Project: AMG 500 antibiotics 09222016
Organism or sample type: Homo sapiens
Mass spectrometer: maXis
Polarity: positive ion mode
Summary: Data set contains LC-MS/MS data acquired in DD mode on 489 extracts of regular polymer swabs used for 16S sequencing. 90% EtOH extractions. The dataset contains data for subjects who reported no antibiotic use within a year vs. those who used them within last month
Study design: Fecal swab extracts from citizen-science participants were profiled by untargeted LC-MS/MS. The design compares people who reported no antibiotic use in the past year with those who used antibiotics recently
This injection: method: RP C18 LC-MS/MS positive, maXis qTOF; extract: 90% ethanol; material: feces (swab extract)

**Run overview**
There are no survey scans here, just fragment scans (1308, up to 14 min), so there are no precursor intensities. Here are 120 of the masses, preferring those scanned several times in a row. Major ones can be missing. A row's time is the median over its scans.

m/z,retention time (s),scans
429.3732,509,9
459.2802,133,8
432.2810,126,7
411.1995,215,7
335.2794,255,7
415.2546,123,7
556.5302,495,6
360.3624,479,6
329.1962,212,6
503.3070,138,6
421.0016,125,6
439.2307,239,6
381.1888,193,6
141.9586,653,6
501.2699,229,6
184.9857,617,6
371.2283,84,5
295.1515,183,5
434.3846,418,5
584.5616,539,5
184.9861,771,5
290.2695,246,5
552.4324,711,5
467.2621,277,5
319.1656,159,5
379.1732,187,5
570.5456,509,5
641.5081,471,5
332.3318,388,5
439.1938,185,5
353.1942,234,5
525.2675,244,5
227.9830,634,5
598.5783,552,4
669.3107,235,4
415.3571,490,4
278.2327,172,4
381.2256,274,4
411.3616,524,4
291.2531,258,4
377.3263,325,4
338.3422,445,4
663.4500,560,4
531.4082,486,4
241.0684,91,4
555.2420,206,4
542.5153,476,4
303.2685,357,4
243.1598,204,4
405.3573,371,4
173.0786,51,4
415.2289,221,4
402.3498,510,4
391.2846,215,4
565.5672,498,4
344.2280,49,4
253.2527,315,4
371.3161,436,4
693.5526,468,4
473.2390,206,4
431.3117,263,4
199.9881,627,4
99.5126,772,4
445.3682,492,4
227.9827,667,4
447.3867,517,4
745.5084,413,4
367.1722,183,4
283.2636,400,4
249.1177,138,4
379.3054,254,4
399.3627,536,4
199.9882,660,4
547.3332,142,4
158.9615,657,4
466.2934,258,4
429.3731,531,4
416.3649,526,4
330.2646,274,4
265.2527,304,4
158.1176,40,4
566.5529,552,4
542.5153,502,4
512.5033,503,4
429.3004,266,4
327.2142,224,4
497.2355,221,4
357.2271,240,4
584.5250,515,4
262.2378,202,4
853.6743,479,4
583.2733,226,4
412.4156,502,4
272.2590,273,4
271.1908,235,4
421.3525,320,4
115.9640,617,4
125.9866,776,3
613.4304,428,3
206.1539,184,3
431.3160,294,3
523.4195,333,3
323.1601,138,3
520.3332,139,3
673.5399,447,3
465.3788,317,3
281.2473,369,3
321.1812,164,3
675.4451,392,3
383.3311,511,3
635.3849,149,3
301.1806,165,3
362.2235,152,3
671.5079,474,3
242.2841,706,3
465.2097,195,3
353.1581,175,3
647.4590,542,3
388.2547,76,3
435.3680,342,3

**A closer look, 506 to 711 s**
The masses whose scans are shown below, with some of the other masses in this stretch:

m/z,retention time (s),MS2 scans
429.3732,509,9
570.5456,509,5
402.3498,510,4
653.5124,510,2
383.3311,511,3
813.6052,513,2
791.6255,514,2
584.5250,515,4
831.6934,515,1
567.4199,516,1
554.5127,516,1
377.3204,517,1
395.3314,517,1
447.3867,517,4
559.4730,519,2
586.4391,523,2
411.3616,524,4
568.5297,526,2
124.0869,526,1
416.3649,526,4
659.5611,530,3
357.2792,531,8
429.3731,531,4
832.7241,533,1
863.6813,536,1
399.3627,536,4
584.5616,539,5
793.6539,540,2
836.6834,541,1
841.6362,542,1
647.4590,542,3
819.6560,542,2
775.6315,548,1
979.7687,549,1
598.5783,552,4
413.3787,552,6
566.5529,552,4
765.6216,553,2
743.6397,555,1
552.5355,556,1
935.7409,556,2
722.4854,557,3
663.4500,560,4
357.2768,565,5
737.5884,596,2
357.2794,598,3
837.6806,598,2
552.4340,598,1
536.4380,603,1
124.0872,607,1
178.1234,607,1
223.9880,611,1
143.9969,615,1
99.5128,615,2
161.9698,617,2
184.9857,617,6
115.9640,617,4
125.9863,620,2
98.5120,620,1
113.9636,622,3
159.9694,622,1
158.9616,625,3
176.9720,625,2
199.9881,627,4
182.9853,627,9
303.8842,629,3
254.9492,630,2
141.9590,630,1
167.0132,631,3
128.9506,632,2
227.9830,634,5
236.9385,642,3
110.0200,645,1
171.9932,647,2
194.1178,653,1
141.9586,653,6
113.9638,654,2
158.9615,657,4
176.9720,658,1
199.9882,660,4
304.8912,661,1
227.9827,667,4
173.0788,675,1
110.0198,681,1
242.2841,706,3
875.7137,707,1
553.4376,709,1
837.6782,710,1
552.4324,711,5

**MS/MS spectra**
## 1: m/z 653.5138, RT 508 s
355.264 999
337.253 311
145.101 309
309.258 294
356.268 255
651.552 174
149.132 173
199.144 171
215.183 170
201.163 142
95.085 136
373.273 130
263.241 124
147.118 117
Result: Tentative composition C42H69O5+.
Chance of each structure for C42H68O5 [M+H]+: CCC=CCC=CCC=CCCCCCCCC(=O)OC1CCC2(C)C(CCC3C2CC(O)C2(C)C(C(C)CCC(=O)O)CCC32)C1, p=0.13; CCCCCCCCCCCCc1ccccc1OC(=O)CCC(C)C1CCC2C3C(O)CC4CC(O)CCC4(C)C3CC(O)C12C, p=0.03; not listed, p=0.84
Fragment ions: 95.085: C7H11+; 145.101: C11H13+; 149.132: C11H17+; 201.163: C15H21+; 309.258: C23H33+; 337.253: C24H33O+; 355.264: C24H35O2+; 373.273: C24H37O3+

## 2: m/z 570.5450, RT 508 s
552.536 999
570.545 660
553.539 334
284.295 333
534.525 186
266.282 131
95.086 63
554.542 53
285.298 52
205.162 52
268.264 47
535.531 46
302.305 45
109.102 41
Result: Tentatively the lipid Cer 35:0;O3 (C35H71NO4, [M+H]+).
Fragment ions: 95.086: C7H11+; 109.102: C8H13+; 268.264: C17H34NO+; 284.295: C18H38NO+; 302.305: C18H40NO2+; 534.525: C35H68NO2+; 552.536: C35H70NO3+; 570.545: C35H72NO4+ precursor

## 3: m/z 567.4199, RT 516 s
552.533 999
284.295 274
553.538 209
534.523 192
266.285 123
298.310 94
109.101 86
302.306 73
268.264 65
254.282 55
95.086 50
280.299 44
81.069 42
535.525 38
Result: Small ions: 109.101 C8H13+, 95.086 C7H11+.

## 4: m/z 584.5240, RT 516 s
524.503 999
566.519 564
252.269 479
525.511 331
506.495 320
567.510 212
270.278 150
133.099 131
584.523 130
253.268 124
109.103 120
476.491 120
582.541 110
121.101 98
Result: Ion C35H70NO5+, likely [M+H]+ of C35H69NO5; structure open.
Fragment ions: 121.101: C9H13+; 252.269: C17H34N+; 270.278: C17H36NO+; 506.495: C33H64NO2+; 524.503: C33H66NO3+; 584.523: C35H70NO5+ precursor

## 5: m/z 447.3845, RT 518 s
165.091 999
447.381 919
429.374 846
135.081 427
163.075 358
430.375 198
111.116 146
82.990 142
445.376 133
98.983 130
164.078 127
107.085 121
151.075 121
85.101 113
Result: Ion C29H51O3+, likely [M+H]+ of C29H50O3; structure open. Likely class: Prenol lipids.
Chance of each structure for C29H50O3 [M+H]+: Tocopherylquinone, CC1=C(C)C(=O)C(CCC(C)(O)CCCC(C)CCCC(C)CCCC(C)C)=C(C)C1=O, p=0.49; CC1=C(C)C2(O)OC(C)(CCCC(C)CCCC(C)CCCC(C)C)CCC2=C(C)C1=O, p=0.08; Cc1c(O)c(C)c2c(c1CO)OC(C)(CCCC(C)CCCC(C)CCCC(C)C)CC2, p=0.07; CC1=C(C)C(=O)C2(CCC(C)CCCC(C)CCCC(C)CCCC(C)C)OC2(C)C1=O, p=0.04; CC1=C(C)C2=C(CCC(C)(CCCC(C)CCCC(C)CCCC(C)C)O2)C(C)(O)C1=O, p=0.03; not listed, p=0.29
Fragment ions: 85.101: C6H13+; 107.085: C8H11+; 111.116: C8H15+; 135.081: C9H11O+; 151.075: C9H11O2+; 163.075: C10H11O2+; 165.091: C10H13O2+; 429.374: C29H49O2+

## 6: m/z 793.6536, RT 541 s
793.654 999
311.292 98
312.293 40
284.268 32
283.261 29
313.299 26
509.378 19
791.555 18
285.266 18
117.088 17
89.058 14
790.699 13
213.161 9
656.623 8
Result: Tentative composition C44H90NO10+. The selected precursor is its M+1 isotope peak.

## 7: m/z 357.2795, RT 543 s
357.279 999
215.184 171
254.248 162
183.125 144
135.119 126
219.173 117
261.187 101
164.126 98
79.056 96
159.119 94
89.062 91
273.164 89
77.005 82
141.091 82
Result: Tentative composition C24H37O2+. This scan alone may not settle the call.

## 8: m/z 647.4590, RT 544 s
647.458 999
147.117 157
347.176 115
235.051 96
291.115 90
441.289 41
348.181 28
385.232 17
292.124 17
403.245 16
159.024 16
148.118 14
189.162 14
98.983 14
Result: Tentatively Irgafos 168, CC(C)(C)c1ccc(OP(Oc2ccc(C(C)(C)C)cc2C(C)(C)C)Oc2ccc(C(C)(C)C)cc2C(C)(C)C)c(C(C)(C)C)c1 (C42H63O3P, [M+H]+). Likely class: Benzene and substituted derivatives.
Chance of each structure for C42H63O3P [M+H]+: Irgafos 168, CC(C)(C)c1ccc(OP(Oc2ccc(C(C)(C)C)cc2C(C)(C)C)Oc2ccc(C(C)(C)C)cc2C(C)(C)C)c(C(C)(C)C)c1, p=0.67; tris[2-tert-butyl-4-(2-methylpropyl)phenyl] phosphite, CC(C)Cc1ccc(OP(Oc2ccc(CC(C)C)cc2C(C)(C)C)Oc2ccc(CC(C)C)cc2C(C)(C)C)c(C(C)(C)C)c1, p=0.03; not listed, p=0.30
Fragment ions: 147.117: C11H15+; 235.051: C12H12O3P+; 292.124: C23H16+•; 347.176: C20H28O3P+; 647.458: C42H64O3P+ precursor

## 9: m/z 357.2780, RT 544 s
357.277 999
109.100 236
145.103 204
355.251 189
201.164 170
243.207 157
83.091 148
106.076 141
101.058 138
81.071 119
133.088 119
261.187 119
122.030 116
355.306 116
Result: Tentative composition C24H37O2+.

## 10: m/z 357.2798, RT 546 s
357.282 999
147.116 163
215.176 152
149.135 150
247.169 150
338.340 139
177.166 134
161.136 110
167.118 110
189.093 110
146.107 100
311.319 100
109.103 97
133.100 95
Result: Small ions: 147.116 C11H15+.

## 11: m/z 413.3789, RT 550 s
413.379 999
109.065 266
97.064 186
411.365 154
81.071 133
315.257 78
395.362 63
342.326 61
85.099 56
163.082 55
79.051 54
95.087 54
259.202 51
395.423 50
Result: Tentative composition C29H49O+.

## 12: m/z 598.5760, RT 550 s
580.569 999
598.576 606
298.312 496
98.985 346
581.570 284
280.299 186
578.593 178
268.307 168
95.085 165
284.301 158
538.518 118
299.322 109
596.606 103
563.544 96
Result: Ion C37H76NO4+, likely [M+H]+ of C37H75NO4; structure open.
Fragment ions: 95.085: C7H11+; 280.299: C19H38N+; 298.312: C19H40NO+; 538.518: C34H68NO3+; 580.569: C37H74NO3+; 598.576: C37H76NO4+ precursor

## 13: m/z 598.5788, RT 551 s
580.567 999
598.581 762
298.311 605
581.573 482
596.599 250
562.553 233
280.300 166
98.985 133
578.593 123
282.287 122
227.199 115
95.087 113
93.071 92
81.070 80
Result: Tentatively the lipid Cer 37:0;O3 (C37H75NO4, [M+H]+).
Fragment ions: 81.070: C6H9+; 227.199: C14H27O2+; 280.300: C19H38N+; 298.311: C19H40NO+; 562.553: C37H72NO2+; 580.567: C37H74NO3+; 598.581: C37H76NO4+ precursor

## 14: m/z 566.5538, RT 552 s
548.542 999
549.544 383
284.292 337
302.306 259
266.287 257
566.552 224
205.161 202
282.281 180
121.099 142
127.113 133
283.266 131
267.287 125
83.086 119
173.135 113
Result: Tentatively the lipid Cer 36:1;O2 (C36H71NO3, [M+H]+).
Fragment ions: 83.086: C6H11+; 302.306: C18H40NO2+; 548.542: C36H70NO2+; 566.552: C36H72NO3+ precursor

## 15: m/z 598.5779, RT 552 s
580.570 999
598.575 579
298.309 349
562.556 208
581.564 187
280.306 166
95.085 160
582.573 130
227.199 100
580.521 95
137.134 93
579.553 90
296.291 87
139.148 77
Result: The ion is C37H76NO4+. This scan alone may not settle the call.

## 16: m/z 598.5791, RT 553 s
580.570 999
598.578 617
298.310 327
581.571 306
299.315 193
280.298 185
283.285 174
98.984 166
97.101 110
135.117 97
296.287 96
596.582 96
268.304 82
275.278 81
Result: The ion is C37H76NO4+. This scan alone may not settle the call.

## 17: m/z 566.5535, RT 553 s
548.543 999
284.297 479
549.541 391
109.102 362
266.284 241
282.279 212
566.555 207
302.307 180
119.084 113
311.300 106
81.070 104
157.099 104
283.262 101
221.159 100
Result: Tentatively the lipid Cer 36:1;O2 (C36H71NO3, [M+H]+).
Fragment ions: 81.070: C6H9+; 109.102: C8H13+; 266.284: C18H36N+; 282.279: C18H36NO+; 283.262: C18H35O2+; 302.307: C18H40NO2+; 548.543: C36H70NO2+; 566.555: C36H72NO3+ precursor

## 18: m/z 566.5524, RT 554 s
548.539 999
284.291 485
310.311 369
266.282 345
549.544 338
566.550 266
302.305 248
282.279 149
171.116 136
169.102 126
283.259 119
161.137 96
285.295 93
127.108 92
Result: Tentatively the lipid Cer 36:1;O2 (C36H71NO3, [M+H]+). This scan alone may not settle the call.
Fragment ions: 171.116: C13H15+; 282.279: C18H36NO+; 302.305: C18H40NO2+; 310.311: C20H40NO+; 548.539: C36H70NO2+; 566.550: C36H72NO3+ precursor

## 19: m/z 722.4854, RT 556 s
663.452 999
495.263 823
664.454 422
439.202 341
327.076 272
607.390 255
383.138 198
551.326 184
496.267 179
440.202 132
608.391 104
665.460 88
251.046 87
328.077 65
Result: Tentative composition C44H69NO5P+.
Fragment ions: 251.046: C12H12O4P+; 327.076: C18H16O4P+; 439.202: C26H32O4P+; 495.263: C30H40O4P+; 551.326: C34H48O4P+; 607.390: C38H56O4P+; 663.452: C42H64O4P+

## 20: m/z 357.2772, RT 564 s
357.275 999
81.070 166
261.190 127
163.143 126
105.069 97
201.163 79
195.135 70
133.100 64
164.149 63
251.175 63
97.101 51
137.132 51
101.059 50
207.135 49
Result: Small ions: 137.132 C10H17+, 97.101 C7H13+, 81.070 C6H9+.

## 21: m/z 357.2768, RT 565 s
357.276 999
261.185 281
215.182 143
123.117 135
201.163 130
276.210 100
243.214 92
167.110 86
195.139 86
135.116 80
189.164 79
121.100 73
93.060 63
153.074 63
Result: Tentative composition C24H37O2+. This scan alone may not settle the call.
Fragment ions: 121.100: C9H13+; 123.117: C9H15+; 135.116: C10H15+; 189.164: C14H21+; 195.139: C12H19O2+; 201.163: C15H21+; 261.185: C17H25O2+; 276.210: C18H28O2+•; 357.276: C24H37O2+ precursor

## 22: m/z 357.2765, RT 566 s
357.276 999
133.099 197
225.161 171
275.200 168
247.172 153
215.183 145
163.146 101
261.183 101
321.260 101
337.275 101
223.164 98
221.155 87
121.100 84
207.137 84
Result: Tentative composition C24H37O2+. This scan alone may not settle the call.

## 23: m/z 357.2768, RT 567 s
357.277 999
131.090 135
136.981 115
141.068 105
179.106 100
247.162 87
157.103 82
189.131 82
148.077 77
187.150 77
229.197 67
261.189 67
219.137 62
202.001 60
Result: Tentative composition C24H37O2+. This scan alone may not settle the call.

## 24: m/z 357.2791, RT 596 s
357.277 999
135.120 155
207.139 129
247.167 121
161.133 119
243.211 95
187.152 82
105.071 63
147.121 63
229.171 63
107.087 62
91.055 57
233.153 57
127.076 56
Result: Tentative composition C24H37O2+. This scan alone may not settle the call.

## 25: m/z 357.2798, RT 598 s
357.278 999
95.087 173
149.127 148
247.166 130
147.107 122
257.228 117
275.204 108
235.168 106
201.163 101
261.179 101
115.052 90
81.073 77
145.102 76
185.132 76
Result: Tentative composition C24H37O2+.

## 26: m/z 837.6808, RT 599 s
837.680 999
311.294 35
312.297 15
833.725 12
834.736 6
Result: Tentative composition C48H94NaO9+.
Chance of each structure for C48H94O9 [M+Na]+: CCCCCCCCCCCCCCCCCC(=O)OCCOCCOCCOCCOCCOCCOC(=O)CCCCCCCCCCCCCCCCC, p=0.48; not listed, p=0.52
Fragment ions: 311.294: C20H39O2+; 837.680: C48H94NaO9+ precursor

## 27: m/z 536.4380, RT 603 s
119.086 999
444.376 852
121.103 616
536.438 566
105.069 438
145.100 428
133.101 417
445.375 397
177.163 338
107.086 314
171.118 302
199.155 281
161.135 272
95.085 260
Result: Mass differences fit C3H9NO2 to 445.375. Small ions: 171.118 C13H15+, 133.101 C10H13+, 119.086 C9H11+, 107.086 C8H11+, 105.069 C8H9+, 95.085 C7H11+.

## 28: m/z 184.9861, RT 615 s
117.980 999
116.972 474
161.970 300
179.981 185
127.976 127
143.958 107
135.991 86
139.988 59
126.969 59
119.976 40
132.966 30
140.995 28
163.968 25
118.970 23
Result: Likely inorganic or metal-containing ion.

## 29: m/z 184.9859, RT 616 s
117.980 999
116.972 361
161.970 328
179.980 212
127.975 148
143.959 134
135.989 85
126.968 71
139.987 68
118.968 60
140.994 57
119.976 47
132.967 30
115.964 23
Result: Likely inorganic or metal-containing ion.

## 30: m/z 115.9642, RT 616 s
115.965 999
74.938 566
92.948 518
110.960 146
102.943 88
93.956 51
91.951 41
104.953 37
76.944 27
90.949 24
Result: Likely inorganic or metal-containing ion.

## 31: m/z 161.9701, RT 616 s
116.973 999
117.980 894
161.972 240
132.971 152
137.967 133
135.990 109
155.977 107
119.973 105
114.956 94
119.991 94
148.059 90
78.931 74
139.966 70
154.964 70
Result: Likely inorganic or metal-containing ion. This scan alone may not settle the call.

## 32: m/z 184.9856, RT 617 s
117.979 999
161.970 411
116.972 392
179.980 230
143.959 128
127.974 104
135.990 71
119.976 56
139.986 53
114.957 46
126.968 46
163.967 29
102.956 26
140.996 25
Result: Likely inorganic or metal-containing ion.

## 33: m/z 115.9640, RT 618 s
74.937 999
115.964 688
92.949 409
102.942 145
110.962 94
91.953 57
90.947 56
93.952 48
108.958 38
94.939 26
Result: Likely inorganic or metal-containing ion.

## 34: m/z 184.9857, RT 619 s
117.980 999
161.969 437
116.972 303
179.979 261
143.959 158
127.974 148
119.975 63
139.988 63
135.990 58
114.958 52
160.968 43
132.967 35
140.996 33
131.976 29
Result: Likely inorganic or metal-containing ion.

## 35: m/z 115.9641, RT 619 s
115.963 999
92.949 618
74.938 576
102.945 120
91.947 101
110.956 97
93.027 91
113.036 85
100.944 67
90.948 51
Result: Likely inorganic or metal-containing ion.

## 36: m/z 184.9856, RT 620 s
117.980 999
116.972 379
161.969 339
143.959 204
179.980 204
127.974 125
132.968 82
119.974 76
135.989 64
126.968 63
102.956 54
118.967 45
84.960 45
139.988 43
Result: Likely inorganic or metal-containing ion.

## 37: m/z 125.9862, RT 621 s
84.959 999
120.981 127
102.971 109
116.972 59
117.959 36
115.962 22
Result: Likely calcium adduct ion: CaC3H4NO2+.

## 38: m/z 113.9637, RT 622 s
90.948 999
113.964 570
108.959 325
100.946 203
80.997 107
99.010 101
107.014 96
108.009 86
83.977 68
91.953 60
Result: Likely inorganic or metal-containing ion.

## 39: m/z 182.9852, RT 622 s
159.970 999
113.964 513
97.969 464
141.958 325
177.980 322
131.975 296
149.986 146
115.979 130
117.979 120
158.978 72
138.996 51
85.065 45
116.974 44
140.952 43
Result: Likely inorganic or metal-containing ion.

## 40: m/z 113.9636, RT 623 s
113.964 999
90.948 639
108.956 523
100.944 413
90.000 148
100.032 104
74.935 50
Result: Likely inorganic or metal-containing ion.

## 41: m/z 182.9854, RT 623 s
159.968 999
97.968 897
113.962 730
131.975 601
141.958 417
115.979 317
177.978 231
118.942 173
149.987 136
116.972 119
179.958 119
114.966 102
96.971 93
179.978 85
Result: Likely inorganic or metal-containing ion.

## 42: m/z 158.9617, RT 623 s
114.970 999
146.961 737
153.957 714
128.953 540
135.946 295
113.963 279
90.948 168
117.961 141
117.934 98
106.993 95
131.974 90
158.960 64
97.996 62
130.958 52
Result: Likely salt cluster ion.

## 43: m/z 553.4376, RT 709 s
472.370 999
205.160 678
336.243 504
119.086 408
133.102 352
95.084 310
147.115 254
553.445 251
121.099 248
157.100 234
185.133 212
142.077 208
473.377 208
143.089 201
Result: Tentative composition C38H58NaO+.
Fragment ions: 119.086: C9H11+; 133.102: C10H13+; 142.077: C11H10+•; 157.100: C12H13+; 185.133: C14H17+

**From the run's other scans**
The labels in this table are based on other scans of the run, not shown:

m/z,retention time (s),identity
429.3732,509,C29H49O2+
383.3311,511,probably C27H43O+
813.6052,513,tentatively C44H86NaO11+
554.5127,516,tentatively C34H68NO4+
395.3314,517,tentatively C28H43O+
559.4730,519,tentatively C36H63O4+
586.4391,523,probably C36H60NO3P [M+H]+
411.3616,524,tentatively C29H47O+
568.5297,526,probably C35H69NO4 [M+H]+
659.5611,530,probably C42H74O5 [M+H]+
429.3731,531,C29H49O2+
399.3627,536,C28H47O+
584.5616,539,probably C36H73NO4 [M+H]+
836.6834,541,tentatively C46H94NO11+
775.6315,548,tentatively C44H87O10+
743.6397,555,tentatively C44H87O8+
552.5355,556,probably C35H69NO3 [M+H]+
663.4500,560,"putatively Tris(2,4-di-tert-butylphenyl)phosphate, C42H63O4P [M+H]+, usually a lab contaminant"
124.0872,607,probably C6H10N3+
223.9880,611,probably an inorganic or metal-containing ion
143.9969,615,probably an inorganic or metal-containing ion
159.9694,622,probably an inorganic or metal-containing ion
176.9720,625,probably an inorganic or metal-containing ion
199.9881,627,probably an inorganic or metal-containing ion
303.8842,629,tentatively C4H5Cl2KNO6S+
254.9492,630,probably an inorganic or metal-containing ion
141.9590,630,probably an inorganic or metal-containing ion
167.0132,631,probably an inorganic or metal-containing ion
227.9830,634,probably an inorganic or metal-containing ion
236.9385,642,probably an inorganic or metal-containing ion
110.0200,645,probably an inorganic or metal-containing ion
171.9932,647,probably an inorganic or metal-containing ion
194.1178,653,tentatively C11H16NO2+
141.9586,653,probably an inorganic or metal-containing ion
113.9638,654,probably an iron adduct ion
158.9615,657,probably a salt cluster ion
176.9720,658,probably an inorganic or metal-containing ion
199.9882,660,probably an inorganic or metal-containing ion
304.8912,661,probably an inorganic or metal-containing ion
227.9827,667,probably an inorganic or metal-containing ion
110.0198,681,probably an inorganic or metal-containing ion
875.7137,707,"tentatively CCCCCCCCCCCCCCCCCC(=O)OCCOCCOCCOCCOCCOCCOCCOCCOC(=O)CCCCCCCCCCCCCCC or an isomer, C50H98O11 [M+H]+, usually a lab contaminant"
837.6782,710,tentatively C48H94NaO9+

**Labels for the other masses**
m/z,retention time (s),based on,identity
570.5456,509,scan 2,"tentatively Cer 35:0;O3, C35H71NO4 [M+H]+"
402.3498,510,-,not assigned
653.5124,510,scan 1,tentatively C42H69O5+
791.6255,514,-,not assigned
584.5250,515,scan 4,probably C35H69NO5 [M+H]+
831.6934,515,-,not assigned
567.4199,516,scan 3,not assigned
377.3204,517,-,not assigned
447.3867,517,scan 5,probably C29H50O3 [M+H]+
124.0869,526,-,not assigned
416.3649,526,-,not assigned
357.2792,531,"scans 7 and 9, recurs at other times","tentatively C24H37O2+ (perhaps background, or a peak's tail)"
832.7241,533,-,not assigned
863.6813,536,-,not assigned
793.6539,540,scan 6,perhaps an isotope peak of C44H90NO10+
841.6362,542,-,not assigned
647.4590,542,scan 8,"tentatively Irgafos 168, C42H63O3P [M+H]+, usually a lab contaminant"
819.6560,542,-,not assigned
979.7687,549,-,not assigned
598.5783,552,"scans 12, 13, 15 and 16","tentatively Cer 37:0;O3, C37H75NO4 [M+H]+"
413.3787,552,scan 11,tentatively C29H49O+
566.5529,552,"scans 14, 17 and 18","tentatively Cer 36:1;O2, C36H71NO3 [M+H]+"
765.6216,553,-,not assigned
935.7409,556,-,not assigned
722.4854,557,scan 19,tentatively C44H69NO5P+
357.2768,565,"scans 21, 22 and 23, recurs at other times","tentatively C24H37O2+ (perhaps background, or a peak's tail)"
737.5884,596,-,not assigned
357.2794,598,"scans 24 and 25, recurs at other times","tentatively C24H37O2+ (perhaps background, or a peak's tail)"
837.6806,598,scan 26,tentatively C48H94NaO9+
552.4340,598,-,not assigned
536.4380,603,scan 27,not assigned
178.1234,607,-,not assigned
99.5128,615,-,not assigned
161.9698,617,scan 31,probably an inorganic or metal-containing ion
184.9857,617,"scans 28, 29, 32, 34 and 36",probably an inorganic or metal-containing ion
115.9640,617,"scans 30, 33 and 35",probably an inorganic or metal-containing ion
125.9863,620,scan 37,probably a calcium adduct ion
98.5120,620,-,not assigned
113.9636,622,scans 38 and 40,probably an inorganic or metal-containing ion
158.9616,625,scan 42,probably a salt cluster ion
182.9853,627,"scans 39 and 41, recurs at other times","probably an inorganic or metal-containing ion (perhaps background, or a peak's tail)"
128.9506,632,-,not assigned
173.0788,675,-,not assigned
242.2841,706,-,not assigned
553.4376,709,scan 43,tentatively C38H58NaO+
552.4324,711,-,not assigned